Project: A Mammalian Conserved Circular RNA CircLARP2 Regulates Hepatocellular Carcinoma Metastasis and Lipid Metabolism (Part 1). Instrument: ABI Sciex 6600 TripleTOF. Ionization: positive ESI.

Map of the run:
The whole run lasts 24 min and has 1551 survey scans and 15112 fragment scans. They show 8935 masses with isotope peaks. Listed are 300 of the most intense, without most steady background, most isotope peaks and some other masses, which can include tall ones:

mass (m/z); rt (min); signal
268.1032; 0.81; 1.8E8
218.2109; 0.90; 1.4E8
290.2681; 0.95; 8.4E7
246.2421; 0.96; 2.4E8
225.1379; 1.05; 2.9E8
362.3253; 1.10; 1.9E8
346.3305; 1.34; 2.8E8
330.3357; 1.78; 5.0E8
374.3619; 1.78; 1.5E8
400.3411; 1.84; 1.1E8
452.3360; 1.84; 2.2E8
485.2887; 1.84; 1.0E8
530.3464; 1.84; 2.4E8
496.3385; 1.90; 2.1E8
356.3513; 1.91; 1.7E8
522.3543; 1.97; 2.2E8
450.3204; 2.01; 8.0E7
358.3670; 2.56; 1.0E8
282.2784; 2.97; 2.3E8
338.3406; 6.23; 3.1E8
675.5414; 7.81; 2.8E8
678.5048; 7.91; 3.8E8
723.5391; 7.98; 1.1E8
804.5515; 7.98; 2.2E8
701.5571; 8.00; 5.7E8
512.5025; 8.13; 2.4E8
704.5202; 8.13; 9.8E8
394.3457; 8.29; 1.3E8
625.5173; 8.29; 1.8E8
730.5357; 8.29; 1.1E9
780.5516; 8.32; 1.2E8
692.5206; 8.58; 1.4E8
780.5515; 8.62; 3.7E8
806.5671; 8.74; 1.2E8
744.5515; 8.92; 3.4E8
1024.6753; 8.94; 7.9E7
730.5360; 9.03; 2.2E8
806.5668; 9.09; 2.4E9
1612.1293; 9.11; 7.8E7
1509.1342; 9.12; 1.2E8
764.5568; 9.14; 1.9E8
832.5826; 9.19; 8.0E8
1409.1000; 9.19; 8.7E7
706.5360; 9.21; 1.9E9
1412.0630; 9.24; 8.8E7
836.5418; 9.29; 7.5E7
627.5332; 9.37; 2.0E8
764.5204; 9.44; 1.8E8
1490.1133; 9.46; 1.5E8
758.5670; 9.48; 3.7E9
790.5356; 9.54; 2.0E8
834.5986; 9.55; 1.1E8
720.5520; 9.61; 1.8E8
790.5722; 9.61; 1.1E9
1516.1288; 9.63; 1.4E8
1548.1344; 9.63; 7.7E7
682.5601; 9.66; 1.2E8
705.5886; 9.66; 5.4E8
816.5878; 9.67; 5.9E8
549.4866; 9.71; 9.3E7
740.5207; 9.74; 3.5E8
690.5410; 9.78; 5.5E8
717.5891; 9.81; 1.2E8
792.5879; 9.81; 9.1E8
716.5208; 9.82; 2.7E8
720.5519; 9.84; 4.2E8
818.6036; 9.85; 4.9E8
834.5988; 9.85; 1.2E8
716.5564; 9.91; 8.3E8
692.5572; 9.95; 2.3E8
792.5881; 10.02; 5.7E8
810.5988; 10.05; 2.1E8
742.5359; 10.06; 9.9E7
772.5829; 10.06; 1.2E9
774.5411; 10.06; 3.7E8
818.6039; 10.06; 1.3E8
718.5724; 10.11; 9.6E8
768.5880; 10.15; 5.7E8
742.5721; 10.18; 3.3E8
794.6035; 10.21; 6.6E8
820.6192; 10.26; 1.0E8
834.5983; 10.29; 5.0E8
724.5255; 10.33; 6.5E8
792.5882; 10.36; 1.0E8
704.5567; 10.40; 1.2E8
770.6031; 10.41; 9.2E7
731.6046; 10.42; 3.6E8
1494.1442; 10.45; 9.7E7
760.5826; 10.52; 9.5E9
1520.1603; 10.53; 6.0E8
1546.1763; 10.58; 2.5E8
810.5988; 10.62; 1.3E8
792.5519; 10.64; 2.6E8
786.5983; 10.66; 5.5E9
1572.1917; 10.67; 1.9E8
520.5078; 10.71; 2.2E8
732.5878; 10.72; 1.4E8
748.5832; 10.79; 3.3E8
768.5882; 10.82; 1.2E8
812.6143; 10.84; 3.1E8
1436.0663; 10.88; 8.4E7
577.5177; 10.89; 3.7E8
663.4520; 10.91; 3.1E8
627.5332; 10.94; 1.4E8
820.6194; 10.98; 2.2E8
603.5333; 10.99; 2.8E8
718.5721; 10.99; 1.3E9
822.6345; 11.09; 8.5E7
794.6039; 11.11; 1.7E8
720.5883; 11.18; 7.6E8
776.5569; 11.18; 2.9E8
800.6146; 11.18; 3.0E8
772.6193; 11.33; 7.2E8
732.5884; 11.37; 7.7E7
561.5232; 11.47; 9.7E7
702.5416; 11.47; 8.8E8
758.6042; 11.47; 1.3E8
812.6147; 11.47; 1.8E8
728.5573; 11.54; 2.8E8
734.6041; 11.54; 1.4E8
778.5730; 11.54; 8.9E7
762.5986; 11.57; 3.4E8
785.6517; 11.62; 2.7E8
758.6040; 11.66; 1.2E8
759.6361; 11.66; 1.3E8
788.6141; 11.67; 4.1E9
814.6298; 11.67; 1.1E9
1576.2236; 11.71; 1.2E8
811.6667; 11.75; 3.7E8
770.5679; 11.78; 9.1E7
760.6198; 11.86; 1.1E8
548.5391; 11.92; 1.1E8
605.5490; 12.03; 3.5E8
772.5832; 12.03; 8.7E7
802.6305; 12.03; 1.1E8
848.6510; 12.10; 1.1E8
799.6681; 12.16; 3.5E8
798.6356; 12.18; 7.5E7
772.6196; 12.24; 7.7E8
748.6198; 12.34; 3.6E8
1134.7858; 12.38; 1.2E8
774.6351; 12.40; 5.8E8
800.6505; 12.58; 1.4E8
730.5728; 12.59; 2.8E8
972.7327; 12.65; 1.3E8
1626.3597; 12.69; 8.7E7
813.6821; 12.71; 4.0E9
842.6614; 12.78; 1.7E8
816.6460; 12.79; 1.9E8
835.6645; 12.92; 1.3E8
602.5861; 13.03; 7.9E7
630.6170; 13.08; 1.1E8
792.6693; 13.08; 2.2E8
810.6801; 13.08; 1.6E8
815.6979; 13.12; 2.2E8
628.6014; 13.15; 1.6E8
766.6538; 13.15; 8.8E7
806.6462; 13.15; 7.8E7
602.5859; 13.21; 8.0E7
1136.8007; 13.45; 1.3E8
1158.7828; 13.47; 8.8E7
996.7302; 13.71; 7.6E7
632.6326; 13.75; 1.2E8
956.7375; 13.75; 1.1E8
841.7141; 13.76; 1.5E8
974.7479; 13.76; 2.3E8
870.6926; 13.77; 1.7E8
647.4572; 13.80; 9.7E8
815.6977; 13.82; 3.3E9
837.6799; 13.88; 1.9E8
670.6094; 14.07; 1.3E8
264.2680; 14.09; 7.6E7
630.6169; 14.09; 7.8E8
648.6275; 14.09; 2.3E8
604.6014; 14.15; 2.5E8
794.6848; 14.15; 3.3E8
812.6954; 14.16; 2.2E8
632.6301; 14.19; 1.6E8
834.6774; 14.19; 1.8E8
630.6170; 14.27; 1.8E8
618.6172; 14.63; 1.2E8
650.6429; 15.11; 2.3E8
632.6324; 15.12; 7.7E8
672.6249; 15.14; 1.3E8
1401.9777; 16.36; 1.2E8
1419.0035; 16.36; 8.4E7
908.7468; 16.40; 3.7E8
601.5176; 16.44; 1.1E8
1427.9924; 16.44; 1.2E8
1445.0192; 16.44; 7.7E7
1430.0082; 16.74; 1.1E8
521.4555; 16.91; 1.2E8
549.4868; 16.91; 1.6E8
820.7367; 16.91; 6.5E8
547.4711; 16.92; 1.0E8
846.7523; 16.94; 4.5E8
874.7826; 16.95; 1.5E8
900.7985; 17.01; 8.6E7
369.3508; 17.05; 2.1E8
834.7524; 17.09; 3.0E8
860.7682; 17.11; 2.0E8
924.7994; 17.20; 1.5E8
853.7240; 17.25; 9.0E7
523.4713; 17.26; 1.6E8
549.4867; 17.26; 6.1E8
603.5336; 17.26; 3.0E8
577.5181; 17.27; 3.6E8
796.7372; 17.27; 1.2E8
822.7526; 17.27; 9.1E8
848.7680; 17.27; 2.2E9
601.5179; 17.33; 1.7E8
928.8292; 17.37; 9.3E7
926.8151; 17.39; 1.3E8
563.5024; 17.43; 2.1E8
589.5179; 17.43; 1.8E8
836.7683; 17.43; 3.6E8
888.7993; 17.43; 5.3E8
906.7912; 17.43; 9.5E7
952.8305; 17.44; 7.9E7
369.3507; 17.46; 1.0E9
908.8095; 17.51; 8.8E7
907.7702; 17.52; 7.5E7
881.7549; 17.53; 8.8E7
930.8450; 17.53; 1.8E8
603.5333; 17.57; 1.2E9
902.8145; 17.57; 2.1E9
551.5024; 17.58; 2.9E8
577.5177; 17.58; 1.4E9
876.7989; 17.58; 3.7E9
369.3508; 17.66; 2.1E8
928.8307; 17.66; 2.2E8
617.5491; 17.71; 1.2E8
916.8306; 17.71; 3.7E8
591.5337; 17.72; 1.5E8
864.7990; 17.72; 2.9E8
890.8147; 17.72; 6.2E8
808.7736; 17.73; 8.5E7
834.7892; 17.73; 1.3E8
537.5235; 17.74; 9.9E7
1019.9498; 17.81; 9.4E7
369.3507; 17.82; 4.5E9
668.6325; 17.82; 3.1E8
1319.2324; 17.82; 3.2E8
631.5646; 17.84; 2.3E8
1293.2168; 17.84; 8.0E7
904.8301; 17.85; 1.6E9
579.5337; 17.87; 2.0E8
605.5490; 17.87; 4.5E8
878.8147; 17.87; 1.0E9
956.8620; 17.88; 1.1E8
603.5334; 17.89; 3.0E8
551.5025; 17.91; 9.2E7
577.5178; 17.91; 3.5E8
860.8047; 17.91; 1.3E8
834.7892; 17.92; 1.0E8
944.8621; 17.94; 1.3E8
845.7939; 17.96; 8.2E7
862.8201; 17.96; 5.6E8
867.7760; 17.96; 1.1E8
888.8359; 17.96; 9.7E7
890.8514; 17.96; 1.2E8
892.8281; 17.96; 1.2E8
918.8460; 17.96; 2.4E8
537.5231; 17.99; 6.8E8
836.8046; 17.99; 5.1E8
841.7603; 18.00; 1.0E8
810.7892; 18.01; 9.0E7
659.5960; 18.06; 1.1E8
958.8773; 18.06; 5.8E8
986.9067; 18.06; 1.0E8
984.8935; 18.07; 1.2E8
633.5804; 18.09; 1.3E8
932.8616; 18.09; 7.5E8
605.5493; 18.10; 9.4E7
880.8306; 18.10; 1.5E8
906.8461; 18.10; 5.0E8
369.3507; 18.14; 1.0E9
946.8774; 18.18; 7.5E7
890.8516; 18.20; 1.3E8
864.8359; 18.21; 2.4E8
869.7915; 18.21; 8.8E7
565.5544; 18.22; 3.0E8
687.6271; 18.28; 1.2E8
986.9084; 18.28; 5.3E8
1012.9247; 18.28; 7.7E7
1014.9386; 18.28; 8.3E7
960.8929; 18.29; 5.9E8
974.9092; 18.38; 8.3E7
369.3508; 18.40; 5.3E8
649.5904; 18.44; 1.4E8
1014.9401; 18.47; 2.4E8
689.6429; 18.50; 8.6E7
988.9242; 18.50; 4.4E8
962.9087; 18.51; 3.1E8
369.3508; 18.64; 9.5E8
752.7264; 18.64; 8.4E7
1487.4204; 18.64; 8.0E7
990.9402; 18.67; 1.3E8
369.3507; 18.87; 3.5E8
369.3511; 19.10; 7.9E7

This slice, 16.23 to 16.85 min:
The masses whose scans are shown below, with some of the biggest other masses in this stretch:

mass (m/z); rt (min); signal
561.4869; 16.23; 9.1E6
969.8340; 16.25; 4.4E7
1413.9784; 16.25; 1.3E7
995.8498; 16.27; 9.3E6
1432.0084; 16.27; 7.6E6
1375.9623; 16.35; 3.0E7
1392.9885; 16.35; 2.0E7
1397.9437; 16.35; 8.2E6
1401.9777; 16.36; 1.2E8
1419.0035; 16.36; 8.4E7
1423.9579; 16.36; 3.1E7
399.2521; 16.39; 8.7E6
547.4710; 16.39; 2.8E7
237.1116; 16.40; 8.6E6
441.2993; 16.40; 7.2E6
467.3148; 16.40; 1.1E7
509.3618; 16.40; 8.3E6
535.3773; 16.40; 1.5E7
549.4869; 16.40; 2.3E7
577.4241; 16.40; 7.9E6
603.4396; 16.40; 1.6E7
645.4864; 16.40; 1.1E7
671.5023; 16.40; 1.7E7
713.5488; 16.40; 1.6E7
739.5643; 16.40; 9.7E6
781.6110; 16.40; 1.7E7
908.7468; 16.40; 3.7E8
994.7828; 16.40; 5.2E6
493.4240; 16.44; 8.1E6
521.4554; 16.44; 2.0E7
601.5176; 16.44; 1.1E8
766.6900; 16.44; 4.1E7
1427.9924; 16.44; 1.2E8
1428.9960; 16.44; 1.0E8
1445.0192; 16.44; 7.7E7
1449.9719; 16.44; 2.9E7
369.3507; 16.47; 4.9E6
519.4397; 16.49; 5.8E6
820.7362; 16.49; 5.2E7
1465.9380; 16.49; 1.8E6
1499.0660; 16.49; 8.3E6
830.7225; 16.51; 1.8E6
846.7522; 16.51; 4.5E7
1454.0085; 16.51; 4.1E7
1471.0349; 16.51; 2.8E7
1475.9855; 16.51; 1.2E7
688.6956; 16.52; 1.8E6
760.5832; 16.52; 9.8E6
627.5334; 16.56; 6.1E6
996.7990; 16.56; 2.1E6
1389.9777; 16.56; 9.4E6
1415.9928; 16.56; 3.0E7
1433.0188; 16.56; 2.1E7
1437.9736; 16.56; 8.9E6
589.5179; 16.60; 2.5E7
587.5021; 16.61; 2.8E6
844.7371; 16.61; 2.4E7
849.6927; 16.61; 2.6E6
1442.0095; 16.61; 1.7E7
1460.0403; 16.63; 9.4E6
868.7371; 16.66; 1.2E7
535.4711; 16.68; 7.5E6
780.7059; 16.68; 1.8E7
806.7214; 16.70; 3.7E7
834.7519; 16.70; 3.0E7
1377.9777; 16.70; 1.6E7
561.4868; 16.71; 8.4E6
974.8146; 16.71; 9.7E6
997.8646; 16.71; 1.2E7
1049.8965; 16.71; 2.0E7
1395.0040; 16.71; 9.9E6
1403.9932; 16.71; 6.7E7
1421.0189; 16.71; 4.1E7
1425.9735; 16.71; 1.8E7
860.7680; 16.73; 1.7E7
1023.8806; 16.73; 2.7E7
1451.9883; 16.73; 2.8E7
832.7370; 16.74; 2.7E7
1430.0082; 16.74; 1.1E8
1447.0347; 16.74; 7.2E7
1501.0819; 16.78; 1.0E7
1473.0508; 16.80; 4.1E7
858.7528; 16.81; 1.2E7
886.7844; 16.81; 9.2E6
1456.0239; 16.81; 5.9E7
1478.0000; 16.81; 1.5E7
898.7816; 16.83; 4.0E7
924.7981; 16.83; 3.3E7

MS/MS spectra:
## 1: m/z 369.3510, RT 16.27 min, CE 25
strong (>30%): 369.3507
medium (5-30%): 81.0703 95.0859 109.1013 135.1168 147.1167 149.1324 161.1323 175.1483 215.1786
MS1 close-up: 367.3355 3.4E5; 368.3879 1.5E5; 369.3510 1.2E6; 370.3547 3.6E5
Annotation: The ion is C27H45+. (p = 1.00). Likely class: Steroids and steroid derivatives.
Assigned peaks:
81.0703 C6H9+
95.0859 C7H11+
109.1013 C8H13+
135.1168 C10H15+
147.1167 C11H15+
149.1324 C11H17+
161.1323 C12H17+
175.1483 C13H19+ (loss of C14H26)
369.3507 C27H45+ precursor

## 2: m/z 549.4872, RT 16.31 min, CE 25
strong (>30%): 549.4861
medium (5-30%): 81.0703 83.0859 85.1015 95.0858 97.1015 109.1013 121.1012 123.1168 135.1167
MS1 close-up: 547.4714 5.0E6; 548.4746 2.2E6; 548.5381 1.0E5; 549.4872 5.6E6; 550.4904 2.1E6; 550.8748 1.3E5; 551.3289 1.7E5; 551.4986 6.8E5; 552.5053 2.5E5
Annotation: The ion is C35H65O4+. (p = 1.00). Likely class: Glycerolipids.
Assigned peaks:
81.0703 C6H9+
83.0859 C6H11+
85.1015 C6H13+
95.0858 C7H11+
97.1015 C7H13+
109.1013 C8H13+
121.1012 C9H13+
123.1168 C9H15+
135.1167 C10H15+
549.4861 C35H65O4+ precursor

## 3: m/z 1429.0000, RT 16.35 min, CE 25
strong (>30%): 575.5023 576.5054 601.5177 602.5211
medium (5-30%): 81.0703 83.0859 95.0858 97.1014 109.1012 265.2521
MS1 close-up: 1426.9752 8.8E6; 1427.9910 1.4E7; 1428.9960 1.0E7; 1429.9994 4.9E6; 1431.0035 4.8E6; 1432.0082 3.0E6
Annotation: The ion is C79H145O17P2+. The selected precursor is its M+1 isotope peak.

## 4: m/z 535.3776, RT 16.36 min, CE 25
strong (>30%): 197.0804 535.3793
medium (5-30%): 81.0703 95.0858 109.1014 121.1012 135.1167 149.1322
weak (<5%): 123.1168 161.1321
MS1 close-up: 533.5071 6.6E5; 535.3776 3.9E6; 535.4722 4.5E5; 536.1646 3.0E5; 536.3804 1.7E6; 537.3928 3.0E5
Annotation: Best ion formula, uncertain: C35H51O4+. (p = 0.69).
Assigned peaks:
81.0703 C6H9+
95.0858 C7H11+
109.1014 C8H13+
121.1012 C9H13+
123.1168 C9H15+
135.1167 C10H15+
149.1322 C11H17+
161.1321 C12H17+
197.0804 C10H13O4+
535.3793 C35H51O4+ precursor

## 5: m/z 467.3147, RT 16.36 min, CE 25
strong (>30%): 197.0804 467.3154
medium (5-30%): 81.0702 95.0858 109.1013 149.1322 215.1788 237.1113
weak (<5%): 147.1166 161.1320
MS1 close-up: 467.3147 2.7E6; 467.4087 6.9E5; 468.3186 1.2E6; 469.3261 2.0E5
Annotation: The ion is C30H43O4+. (p = 0.90).
Assigned peaks:
81.0702 C6H9+
95.0858 C7H11+
109.1013 C8H13+
147.1166 C11H15+
149.1322 C11H17+
161.1320 C12H17+
197.0804 C10H13O4+
215.1788 C16H23+
467.3154 C30H43O4+ precursor

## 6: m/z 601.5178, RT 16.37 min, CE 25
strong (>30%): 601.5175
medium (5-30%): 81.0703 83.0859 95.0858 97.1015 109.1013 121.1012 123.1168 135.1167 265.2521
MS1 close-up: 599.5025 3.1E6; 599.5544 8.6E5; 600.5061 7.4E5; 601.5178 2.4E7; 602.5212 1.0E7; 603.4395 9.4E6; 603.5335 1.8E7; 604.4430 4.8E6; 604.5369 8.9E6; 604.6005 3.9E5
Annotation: The ion is C39H69O4+. (p = 1.00). Likely class: Glycerolipids.
Assigned peaks:
81.0703 C6H9+
83.0859 C6H11+
95.0858 C7H11+
97.1015 C7H13+
109.1013 C8H13+
121.1012 C9H13+
123.1168 C9H15+
135.1167 C10H15+
265.2521 C18H33O+
601.5175 C39H69O4+ precursor

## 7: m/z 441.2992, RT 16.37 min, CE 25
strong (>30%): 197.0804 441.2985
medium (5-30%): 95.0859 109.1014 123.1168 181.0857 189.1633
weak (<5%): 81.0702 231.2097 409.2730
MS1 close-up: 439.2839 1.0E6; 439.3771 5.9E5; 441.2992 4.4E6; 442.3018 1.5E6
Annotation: Best ion formula, uncertain: C28H41O4+. (p = 0.89).
Assigned peaks:
81.0702 C6H9+
95.0859 C7H11+
109.1014 C8H13+
123.1168 C9H15+
181.0857 C10H13O3+
189.1633 C14H21+
197.0804 C10H13O4+
409.2730 C27H37O3+ (loss of CH4O)
441.2985 C28H41O4+ precursor

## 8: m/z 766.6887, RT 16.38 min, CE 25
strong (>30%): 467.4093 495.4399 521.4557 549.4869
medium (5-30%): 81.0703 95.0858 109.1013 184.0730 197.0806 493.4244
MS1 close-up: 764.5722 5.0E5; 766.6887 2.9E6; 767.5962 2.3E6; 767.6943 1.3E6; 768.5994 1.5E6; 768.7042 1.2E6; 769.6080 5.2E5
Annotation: Level 3: TG 44:1 | C47H88O6 | [M+NH4]+.
Assigned peaks:
81.0703 C6H9+
95.0858 C7H11+
109.1013 C8H13+
197.0806 C10H13O4+
467.4093 C29H55O4+
493.4244 C31H57O4+
495.4399 C31H59O4+
521.4557 C33H61O4+
549.4869 C35H65O4+

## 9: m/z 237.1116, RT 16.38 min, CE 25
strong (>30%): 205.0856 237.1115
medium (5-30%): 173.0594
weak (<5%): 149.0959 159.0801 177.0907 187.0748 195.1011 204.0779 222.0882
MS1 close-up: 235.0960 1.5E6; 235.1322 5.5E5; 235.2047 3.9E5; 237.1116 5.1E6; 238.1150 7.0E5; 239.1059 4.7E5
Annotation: The ion is C13H17O4+. (p = 1.00). Likely class: Benzopyrans.
Assigned peaks:
149.0959 C10H13O+ (loss of C3H4O3)
159.0801 C11H11O+ (loss of C2H6O3)
173.0594 C11H9O2+
177.0907 C11H13O2+ (loss of C2H4O2)
187.0748 C12H11O2+
195.1011 C11H15O3+ (loss of C2H2O)
205.0856 C12H13O3+ (loss of CH4O)
222.0882 C12H14O4+•
237.1115 C13H17O4+ precursor

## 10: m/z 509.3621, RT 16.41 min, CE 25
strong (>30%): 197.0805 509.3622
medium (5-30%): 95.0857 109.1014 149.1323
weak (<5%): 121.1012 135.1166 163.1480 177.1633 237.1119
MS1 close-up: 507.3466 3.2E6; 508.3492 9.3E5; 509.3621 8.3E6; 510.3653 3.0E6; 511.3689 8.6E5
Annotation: Best ion formula, uncertain: C33H49O4+. (p = 0.59).
Assigned peaks:
95.0857 C7H11+
109.1014 C8H13+
121.1012 C9H13+
135.1166 C10H15+
149.1323 C11H17+
163.1480 C12H19+
177.1633 C13H21+
197.0805 C10H13O4+
237.1119 C13H17O4+
509.3622 C33H49O4+ precursor

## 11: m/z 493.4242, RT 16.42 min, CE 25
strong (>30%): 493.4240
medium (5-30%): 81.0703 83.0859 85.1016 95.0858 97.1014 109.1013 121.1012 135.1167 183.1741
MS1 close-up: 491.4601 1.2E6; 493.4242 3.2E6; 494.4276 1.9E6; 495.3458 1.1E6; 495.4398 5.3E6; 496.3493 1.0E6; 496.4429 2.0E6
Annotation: Elutes with scan 8, whose fragments include this mass, so it may be a piece broken off in the ion source. From this scan alone: The ion is C31H57O4+. (p = 0.99). Likely class: Glycerolipids.
Assigned peaks:
81.0703 C6H9+
83.0859 C6H11+
85.1016 C6H13+
95.0858 C7H11+
97.1014 C7H13+
109.1013 C8H13+
121.1012 C9H13+
135.1167 C10H15+
183.1741 C12H23O+
493.4240 C31H57O4+ precursor

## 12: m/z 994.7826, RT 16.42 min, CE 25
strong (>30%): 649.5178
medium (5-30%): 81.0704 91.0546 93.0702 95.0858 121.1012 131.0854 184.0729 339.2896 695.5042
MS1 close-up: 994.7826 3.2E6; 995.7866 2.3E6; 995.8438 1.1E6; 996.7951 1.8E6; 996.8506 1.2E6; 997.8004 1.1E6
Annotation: Level 3: TG 62:13 | C65H100O6 | [M+NH4]+. Sum composition; the individual chains are not resolved.
Assigned peaks:
81.0704 C6H9+
91.0546 C7H7+
93.0702 C7H9+
95.0858 C7H11+
121.1012 C9H13+
131.0854 C10H11+
339.2896 C21H39O3+
649.5178 C43H69O4+
695.5042 C47H67O4+

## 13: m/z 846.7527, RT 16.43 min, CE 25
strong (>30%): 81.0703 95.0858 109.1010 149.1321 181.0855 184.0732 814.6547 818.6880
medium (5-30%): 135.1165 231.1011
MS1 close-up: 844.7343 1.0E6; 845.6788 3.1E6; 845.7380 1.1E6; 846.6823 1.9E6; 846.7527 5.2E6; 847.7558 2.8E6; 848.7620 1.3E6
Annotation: Fragments with one fitting formula: 149.1321 C11H17+, 135.1165 C10H15+, 109.1010 C8H13+, 95.0858 C7H11+, 81.0703 C6H9+.

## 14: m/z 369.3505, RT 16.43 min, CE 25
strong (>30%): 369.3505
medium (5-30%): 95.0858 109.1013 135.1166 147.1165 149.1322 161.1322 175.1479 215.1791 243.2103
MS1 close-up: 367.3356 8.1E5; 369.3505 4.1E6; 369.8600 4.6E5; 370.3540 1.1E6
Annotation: The ion is C27H45+. (p = 1.00). Likely class: Steroids and steroid derivatives.
Assigned peaks:
95.0858 C7H11+
109.1013 C8H13+
135.1166 C10H15+
147.1165 C11H15+
149.1322 C11H17+
161.1322 C12H17+
175.1479 C13H19+ (loss of C14H26)
215.1791 C16H23+ (loss of C11H22)
243.2103 C18H27+ (loss of C9H18)
369.3505 C27H45+ precursor

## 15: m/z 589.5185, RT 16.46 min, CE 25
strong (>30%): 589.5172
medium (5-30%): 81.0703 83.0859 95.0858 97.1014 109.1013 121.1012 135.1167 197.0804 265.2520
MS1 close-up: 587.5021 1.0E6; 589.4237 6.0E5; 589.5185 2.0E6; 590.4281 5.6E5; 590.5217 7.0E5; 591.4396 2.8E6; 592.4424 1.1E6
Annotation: The ion is C38H69O4+. (p = 0.99). Likely class: Glycerolipids.
Assigned peaks:
81.0703 C6H9+
83.0859 C6H11+
95.0858 C7H11+
97.1014 C7H13+
109.1013 C8H13+
121.1012 C9H13+
135.1167 C10H15+
197.0804 C10H13O4+
265.2520 C18H33O+
589.5172 C38H69O4+ precursor

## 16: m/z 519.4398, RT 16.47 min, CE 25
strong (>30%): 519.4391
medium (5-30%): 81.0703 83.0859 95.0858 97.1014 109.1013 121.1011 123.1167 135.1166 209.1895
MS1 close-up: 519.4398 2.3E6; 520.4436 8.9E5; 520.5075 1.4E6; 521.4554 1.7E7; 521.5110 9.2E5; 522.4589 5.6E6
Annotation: The ion is C33H59O4+. (p = 0.96). Likely class: Glycerolipids.
Assigned peaks:
81.0703 C6H9+
83.0859 C6H11+
95.0858 C7H11+
97.1014 C7H13+
109.1013 C8H13+
121.1011 C9H13+
123.1167 C9H15+
135.1166 C10H15+
209.1895 C14H25O+
519.4391 C33H59O4+ precursor

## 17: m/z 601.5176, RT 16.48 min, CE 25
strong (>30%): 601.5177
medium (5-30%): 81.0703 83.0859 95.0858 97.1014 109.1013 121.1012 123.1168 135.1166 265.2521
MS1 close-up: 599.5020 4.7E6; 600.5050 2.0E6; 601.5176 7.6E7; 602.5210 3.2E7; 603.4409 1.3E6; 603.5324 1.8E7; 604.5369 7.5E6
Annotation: The ion is C39H69O4+. (p = 1.00). Likely class: Glycerolipids.
Assigned peaks:
81.0703 C6H9+
83.0859 C6H11+
95.0858 C7H11+
97.1014 C7H13+
109.1013 C8H13+
121.1012 C9H13+
123.1168 C9H15+
135.1166 C10H15+
265.2521 C18H33O+
601.5177 C39H69O4+ precursor

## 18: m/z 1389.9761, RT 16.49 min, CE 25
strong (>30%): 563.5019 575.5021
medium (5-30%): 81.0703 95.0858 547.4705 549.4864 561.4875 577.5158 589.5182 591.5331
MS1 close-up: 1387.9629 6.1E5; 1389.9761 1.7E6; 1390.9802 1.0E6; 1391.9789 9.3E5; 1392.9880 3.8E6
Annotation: Fragments with one fitting formula: 95.0858 C7H11+, 81.0703 C6H9+.

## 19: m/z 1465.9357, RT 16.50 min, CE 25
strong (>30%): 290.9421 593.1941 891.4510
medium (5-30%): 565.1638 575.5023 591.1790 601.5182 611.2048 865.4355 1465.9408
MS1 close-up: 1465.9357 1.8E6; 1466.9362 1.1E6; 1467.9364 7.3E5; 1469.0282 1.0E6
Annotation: Not annotated.

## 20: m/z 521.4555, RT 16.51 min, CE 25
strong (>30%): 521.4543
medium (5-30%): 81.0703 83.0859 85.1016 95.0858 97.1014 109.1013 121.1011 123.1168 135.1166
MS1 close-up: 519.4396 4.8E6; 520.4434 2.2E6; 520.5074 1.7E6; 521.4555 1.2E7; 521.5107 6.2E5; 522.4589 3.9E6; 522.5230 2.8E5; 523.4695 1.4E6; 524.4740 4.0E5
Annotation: Appears at about the same time as scan 8, whose fragments include this mass, so it may be a piece broken off in the ion source. From this scan alone: The ion is C33H61O4+. (p = 1.00). Likely class: Glycerolipids.
Assigned peaks:
81.0703 C6H9+
83.0859 C6H11+
85.1016 C6H13+
95.0858 C7H11+
97.1014 C7H13+
109.1013 C8H13+
121.1011 C9H13+
123.1168 C9H15+
135.1166 C10H15+
521.4543 C33H61O4+ precursor

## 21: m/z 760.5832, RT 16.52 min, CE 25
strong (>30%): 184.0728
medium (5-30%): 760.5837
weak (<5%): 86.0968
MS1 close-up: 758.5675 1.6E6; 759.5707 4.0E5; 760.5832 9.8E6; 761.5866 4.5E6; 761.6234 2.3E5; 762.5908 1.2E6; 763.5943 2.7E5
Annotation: Ion C42H83NO8P+, likely [M+H]+ of C42H82NO8P; structure open. (p = 0.94). Likely class: Glycerophospholipids.
Assigned peaks:
184.0728 C5H15NO4P+
760.5837 C42H83NO8P+ precursor

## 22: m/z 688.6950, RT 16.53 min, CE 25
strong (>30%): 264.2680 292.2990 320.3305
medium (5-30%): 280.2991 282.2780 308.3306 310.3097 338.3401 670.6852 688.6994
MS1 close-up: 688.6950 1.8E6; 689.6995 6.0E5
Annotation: ceramide; Cer 46:1;O2; C46H91NO3; [M+H-H2O]+.
Assigned peaks:
264.2680 C18H34N+
308.3306 C21H42N+
310.3097 C20H40NO+
320.3305 C22H42N+
670.6852 C46H88NO+ (loss of H2O)
688.6994 C46H90NO2+ precursor

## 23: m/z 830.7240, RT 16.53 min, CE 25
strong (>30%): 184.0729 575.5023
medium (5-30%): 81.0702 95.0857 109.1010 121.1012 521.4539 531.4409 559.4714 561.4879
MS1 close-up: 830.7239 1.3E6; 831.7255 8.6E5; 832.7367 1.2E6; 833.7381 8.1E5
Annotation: Level 3: TG 49:4 | C52H92O6 | [M+NH4]+.
Assigned peaks:
81.0702 C6H9+
95.0857 C7H11+
109.1010 C8H13+
121.1012 C9H13+
531.4409 C34H59O4+
559.4714 C36H63O4+
561.4879 C36H65O4+
575.5023 C37H67O4+

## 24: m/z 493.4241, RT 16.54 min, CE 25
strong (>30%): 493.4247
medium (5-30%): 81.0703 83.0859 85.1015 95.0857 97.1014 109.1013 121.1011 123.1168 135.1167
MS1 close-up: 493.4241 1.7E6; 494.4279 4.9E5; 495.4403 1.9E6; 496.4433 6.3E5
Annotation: Elutes with scan 8, which has this ion among its fragments, so it may be a piece formed before the scan. Without that clue: The ion is C31H57O4+. (p = 0.99). Likely class: Glycerolipids.
Assigned peaks:
81.0703 C6H9+
83.0859 C6H11+
85.1015 C6H13+
95.0857 C7H11+
97.1014 C7H13+
109.1013 C8H13+
121.1011 C9H13+
123.1168 C9H15+
135.1167 C10H15+
493.4247 C31H57O4+ precursor

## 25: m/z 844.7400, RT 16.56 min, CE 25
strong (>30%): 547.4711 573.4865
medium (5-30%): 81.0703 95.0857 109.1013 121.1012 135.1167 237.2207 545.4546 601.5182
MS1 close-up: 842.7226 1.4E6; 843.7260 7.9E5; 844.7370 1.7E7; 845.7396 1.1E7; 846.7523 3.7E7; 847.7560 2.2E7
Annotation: Lipid: TG 50:4 (C53H94O6, [M+NH4]+).
Assigned peaks:
81.0703 C6H9+
95.0857 C7H11+
109.1013 C8H13+
121.1012 C9H13+
135.1167 C10H15+
237.2207 C16H29O+
547.4711 C35H63O4+
573.4865 C37H65O4+
601.5182 C39H69O4+

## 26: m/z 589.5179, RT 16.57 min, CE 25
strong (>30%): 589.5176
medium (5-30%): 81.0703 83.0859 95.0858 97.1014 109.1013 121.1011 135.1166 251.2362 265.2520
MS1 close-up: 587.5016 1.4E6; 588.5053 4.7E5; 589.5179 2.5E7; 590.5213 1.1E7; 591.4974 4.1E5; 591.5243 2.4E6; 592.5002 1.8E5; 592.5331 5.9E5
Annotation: The ion is C38H69O4+. (p = 0.99). Likely class: Glycerolipids.
Assigned peaks:
81.0703 C6H9+
83.0859 C6H11+
95.0858 C7H11+
97.1014 C7H13+
109.1013 C8H13+
121.1011 C9H13+
135.1166 C10H15+
251.2362 C17H31O+
265.2520 C18H33O+
589.5176 C38H69O4+ precursor

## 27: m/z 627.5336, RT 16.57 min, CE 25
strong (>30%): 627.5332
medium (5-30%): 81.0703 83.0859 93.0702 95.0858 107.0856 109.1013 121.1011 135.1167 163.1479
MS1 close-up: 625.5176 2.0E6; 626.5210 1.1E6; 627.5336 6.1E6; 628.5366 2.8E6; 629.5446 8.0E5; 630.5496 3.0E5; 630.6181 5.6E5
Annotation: The ion is C41H71O4+. (p = 0.99). Likely class: Glycerolipids.
Assigned peaks:
81.0703 C6H9+
83.0859 C6H11+
93.0702 C7H9+
95.0858 C7H11+
107.0856 C8H11+
109.1013 C8H13+
121.1011 C9H13+
135.1167 C10H15+
163.1479 C12H19+
627.5332 C41H71O4+ precursor

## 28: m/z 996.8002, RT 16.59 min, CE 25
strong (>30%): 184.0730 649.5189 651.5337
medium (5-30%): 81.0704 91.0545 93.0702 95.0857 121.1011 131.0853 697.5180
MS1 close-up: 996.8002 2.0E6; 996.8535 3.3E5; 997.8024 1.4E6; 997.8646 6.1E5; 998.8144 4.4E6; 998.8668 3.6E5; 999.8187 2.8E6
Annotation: Level 3: TG 62:12 | C65H102O6 | [M+NH4]+.
Assigned peaks:
81.0704 C6H9+
91.0545 C7H7+
93.0702 C7H9+
95.0857 C7H11+
121.1011 C9H13+
131.0853 C10H11+
649.5189 C43H69O4+
651.5337 C43H71O4+
697.5180 C47H69O4+

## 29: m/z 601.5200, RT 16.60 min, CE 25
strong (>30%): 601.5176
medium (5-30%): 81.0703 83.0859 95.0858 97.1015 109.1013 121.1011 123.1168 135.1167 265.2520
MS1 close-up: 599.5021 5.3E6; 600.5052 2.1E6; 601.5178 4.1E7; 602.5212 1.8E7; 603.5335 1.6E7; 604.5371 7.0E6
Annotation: Ion C39H69O4+, likely [M+H-H2O]+ of C39H70O5; structure open. (p = 0.95). Likely class: Glycerolipids.
Assigned peaks:
81.0703 C6H9+
83.0859 C6H11+
95.0858 C7H11+
97.1015 C7H13+
109.1013 C8H13+
121.1011 C9H13+
123.1168 C9H15+
135.1167 C10H15+
265.2520 C18H33O+
601.5176 C39H69O4+ precursor

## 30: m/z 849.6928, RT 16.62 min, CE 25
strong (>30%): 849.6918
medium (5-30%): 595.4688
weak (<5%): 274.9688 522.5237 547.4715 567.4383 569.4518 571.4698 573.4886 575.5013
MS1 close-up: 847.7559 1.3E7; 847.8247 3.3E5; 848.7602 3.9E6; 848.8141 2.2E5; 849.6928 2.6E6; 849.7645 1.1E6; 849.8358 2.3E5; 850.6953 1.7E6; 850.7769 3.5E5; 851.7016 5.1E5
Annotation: Comes out with scan 25, and the two masses fit one molecule, C53H94O6, as [M+NH4]+ there and [M+Na]+ here. So this ion is probably C53H94NaO6+.
Assigned peaks:
567.4383 C35H60NaO4+
571.4698 C35H64NaO4+
573.4886 C37H65O4+
575.5013 C35H68NaO4+
595.4688 C37H64NaO4+
849.6918 C53H94NaO6+ precursor

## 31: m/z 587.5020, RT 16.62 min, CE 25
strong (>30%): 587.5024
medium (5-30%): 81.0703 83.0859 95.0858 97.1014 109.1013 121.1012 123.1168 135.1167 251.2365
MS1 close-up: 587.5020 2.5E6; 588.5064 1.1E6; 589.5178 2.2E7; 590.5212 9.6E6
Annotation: The ion is C38H67O4+. (p = 0.99). Likely class: Glycerolipids.
Assigned peaks:
81.0703 C6H9+
83.0859 C6H11+
95.0858 C7H11+
97.1014 C7H13+
109.1013 C8H13+
121.1012 C9H13+
123.1168 C9H15+
135.1167 C10H15+
251.2365 C17H31O+
587.5024 C38H67O4+ precursor

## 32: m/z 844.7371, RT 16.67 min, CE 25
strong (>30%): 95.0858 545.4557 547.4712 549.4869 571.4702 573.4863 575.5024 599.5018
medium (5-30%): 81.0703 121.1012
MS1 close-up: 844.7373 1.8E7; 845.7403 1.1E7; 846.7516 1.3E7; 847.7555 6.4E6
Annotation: triacylglycerol; TG 50:4; C53H94O6; [M+NH4]+.
Assigned peaks:
81.0703 C6H9+
95.0858 C7H11+
121.1012 C9H13+
545.4557 C35H61O4+
547.4712 C35H63O4+
549.4869 C35H65O4+
573.4863 C37H65O4+
575.5024 C37H67O4+

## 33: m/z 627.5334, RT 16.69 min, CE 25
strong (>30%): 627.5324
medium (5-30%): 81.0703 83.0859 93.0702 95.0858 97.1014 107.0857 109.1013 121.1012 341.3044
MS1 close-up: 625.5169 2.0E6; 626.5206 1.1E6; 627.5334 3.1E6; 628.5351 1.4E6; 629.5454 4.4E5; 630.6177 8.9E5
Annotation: Ion C41H71O4+, likely [M+H-H2O]+ of C41H72O5; structure open. (p = 0.90). Likely class: Glycerolipids.
Assigned peaks:
81.0703 C6H9+
83.0859 C6H11+
93.0702 C7H9+
95.0858 C7H11+
97.1014 C7H13+
107.0857 C8H11+
109.1013 C8H13+
121.1012 C9H13+
341.3044 C21H41O3+
627.5324 C41H71O4+ precursor

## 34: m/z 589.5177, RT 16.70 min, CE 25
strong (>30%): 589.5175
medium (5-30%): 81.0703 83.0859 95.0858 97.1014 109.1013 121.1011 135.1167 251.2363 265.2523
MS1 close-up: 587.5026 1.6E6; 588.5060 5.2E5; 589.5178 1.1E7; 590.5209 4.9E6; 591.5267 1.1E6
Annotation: The ion is C38H69O4+. (p = 0.99). Likely class: Glycerolipids.
Assigned peaks:
81.0703 C6H9+
83.0859 C6H11+
95.0858 C7H11+
97.1014 C7H13+
109.1013 C8H13+
121.1011 C9H13+
135.1167 C10H15+
251.2363 C17H31O+
265.2523 C18H33O+
589.5175 C38H69O4+ precursor

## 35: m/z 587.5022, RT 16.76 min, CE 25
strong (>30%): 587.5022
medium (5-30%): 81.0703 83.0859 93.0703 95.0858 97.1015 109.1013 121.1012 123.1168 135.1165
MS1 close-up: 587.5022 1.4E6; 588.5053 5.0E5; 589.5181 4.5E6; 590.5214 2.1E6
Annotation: The ion is C38H67O4+. (p = 0.99). Likely class: Glycerolipids.
Assigned peaks:
81.0703 C6H9+
83.0859 C6H11+
93.0703 C7H9+
95.0858 C7H11+
97.1015 C7H13+
109.1013 C8H13+
121.1012 C9H13+
123.1168 C9H15+
135.1165 C10H15+
587.5022 C38H67O4+ precursor

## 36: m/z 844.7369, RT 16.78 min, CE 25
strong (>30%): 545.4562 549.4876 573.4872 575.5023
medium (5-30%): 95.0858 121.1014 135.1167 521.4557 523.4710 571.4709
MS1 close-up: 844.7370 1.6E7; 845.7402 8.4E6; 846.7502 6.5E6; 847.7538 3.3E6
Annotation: [M+NH4]+ of TG 50:4, C53H94O6 (rule-based lipid annotation).
Assigned peaks:
95.0858 C7H11+
121.1014 C9H13+
135.1167 C10H15+
521.4557 C33H61O4+
523.4710 C33H63O4+
545.4562 C35H61O4+
549.4876 C35H65O4+
571.4709 C37H63O4+
573.4872 C37H65O4+
575.5023 C37H67O4+

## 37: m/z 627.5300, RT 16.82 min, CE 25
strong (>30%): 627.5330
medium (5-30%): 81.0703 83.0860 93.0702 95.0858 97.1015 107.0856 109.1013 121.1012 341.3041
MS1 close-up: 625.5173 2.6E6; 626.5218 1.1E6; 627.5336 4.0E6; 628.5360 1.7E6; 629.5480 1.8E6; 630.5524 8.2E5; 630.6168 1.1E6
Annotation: Ion C41H71O4+, likely [M+H-H2O]+ of C41H72O5; structure open. (p = 0.96). Likely class: Glycerolipids.
Assigned peaks:
81.0703 C6H9+
83.0860 C6H11+
93.0702 C7H9+
95.0858 C7H11+
97.1015 C7H13+
107.0856 C8H11+
109.1013 C8H13+
121.1012 C9H13+
341.3041 C21H41O3+
627.5330 C41H71O4+ precursor

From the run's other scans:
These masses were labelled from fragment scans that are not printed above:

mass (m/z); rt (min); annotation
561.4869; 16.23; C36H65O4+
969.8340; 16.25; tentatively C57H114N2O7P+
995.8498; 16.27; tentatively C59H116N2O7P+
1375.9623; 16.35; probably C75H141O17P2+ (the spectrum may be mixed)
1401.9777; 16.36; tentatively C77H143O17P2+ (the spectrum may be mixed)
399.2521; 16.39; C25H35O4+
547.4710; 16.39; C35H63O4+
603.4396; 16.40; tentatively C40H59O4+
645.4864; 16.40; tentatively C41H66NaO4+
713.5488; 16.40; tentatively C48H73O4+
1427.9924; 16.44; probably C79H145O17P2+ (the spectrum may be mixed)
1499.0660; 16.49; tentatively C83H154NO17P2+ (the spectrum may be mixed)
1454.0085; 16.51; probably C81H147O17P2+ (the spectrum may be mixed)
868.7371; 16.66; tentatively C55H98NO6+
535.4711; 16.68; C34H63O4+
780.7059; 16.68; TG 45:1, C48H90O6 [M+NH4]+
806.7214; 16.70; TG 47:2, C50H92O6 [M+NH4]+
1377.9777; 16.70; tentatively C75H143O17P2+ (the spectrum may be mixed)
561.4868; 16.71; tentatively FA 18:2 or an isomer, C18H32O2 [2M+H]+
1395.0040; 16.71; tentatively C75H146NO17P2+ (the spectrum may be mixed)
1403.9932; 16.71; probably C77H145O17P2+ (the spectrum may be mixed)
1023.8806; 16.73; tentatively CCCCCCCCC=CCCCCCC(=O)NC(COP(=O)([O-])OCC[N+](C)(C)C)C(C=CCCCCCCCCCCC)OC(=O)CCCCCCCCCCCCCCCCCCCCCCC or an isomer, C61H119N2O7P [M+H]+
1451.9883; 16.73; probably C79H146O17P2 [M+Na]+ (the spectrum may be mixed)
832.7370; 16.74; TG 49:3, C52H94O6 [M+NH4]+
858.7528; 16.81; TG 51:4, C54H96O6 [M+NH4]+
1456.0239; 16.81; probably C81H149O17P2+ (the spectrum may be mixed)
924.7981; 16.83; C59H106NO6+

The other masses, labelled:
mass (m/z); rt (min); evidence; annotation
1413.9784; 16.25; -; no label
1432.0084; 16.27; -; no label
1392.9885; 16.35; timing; probably [M+NH4]+ of the molecule that gives 1375.9623 (C75H140O17P2)
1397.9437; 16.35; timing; probably [M+Na]+ of the molecule that gives 1375.9623 (C75H140O17P2)
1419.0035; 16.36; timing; probably [M+NH4]+ of the molecule that gives 1401.9777 (tentatively C77H142O17P2)
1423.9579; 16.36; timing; probably [M+Na]+ of the molecule that gives 1401.9777 (tentatively C77H142O17P2)
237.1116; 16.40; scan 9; C13H17O4+
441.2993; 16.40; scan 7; tentatively C28H41O4+
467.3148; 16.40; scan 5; C30H43O4+
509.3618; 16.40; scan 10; tentatively C33H49O4+
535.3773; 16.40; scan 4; tentatively C35H51O4+
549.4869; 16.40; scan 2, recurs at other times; C35H65O4+ (perhaps background, or a peak's tail)
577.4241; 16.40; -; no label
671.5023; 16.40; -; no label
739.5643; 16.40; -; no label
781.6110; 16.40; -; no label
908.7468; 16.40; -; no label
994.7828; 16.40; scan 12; TG 62:13, C65H100O6 [M+NH4]+
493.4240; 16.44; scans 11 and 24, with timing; C31H57O4+, probably an in-source fragment of the molecule that gives 766.6900 (TG 44:1)
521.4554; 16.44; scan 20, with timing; C33H61O4+, probably an in-source fragment of the molecule that gives 766.6900 (TG 44:1)
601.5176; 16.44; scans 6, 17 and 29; probably C39H70O5 [M+H-H2O]+
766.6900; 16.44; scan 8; TG 44:1, C47H88O6 [M+NH4]+
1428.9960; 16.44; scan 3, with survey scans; probably an isotope peak of 1427.9924
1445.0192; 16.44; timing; probably [M+NH4]+ of the molecule that gives 1427.9924 (C79H144O17P2)
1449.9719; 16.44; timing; probably [M+Na]+ of the molecule that gives 1427.9924 (C79H144O17P2)
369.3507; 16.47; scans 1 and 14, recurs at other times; C27H45+ (perhaps background, or a peak's tail)
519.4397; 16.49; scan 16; C33H59O4+
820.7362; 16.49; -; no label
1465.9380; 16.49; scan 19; no label
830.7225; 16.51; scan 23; TG 49:4, C52H92O6 [M+NH4]+
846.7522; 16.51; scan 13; no label
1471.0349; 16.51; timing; probably [M+NH4]+ of the molecule that gives 1454.0085 (C81H146O17P2)
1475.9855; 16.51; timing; probably [M+Na]+ of the molecule that gives 1454.0085 (C81H146O17P2)
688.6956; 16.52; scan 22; Cer 46:1;O2, C46H91NO3 [M+H-H2O]+
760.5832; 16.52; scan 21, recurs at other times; probably C42H82NO8P [M+H]+ (perhaps background, or a peak's tail)
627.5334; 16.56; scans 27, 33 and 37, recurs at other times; probably C41H72O5 [M+H-H2O]+ (perhaps background, or a peak's tail)
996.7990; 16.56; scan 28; TG 62:12, C65H102O6 [M+NH4]+
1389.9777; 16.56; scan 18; no label
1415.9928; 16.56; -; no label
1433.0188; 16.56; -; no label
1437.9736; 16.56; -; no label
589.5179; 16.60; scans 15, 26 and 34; C38H69O4+
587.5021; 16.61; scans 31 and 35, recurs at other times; C38H67O4+ (perhaps background, or a peak's tail)
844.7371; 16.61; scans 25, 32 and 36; TG 50:4, C53H94O6 [M+NH4]+
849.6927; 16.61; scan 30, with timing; probably [M+Na]+ of the molecule that gives 844.7371 (TG 50:4)
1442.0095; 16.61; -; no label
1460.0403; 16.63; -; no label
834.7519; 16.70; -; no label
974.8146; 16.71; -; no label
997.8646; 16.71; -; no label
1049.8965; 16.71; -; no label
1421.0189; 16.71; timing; probably [M+NH4]+ of the molecule that gives 1403.9932 (C77H144O17P2)
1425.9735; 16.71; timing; probably [M+Na]+ of the molecule that gives 1403.9932 (C77H144O17P2)
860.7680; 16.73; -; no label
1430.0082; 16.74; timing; probably [M+H]+ of the molecule that gives 1451.9883 (C79H146O17P2)
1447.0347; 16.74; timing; probably [M+NH4]+ of the molecule that gives 1451.9883 (C79H146O17P2)
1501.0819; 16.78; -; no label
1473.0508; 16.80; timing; probably [M+NH4]+ of the molecule that gives 1456.0239 (C81H148O17P2)
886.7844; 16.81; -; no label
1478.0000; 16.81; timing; probably [M+Na]+ of the molecule that gives 1456.0239 (C81H148O17P2)
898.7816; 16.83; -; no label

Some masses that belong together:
- At 16.35 min, 3 masses probably come from one molecule, C75H140O17P2: 1375.9623 [M+H]+, 1397.9437 [M+Na]+ and 1392.9885 [M+NH4]+.
- At 16.36 min, 3 masses probably come from one molecule, C77H142O17P2: 1401.9777 [M+H]+, 1423.9579 [M+Na]+ and 1419.0035 [M+NH4]+.
- At 16.44 min, 3 masses probably come from one molecule, TG 44:1 (C47H88O6): 766.6900 [M+NH4]+, 493.4240 fragment and 521.4554 fragment.
- At 16.44 min, 3 masses probably come from one molecule, C79H144O17P2: 1427.9924 [M+H]+, 1449.9719 [M+Na]+ and 1445.0192 [M+NH4]+.
- At 16.51 min, 3 masses probably come from one molecule, C81H146O17P2: 1454.0085 [M+H]+, 1475.9855 [M+Na]+ and 1471.0349 [M+NH4]+.
- At 16.61 min, 2 masses probably come from one molecule, TG 50:4 (C53H94O6): 844.7371 [M+NH4]+ and 849.6927 [M+Na]+.
- At 16.71 min, 3 masses probably come from one molecule, C77H144O17P2: 1403.9932 [M+H]+, 1425.9735 [M+Na]+ and 1421.0189 [M+NH4]+.
- At 16.73 min, 3 masses probably come from one molecule, C79H146O17P2: 1451.9883 [M+Na]+, 1430.0082 [M+H]+ and 1447.0347 [M+NH4]+.
- At 16.81 min, 3 masses probably come from one molecule, C81H148O17P2: 1456.0239 [M+H]+, 1478.0000 [M+Na]+ and 1473.0508 [M+NH4]+.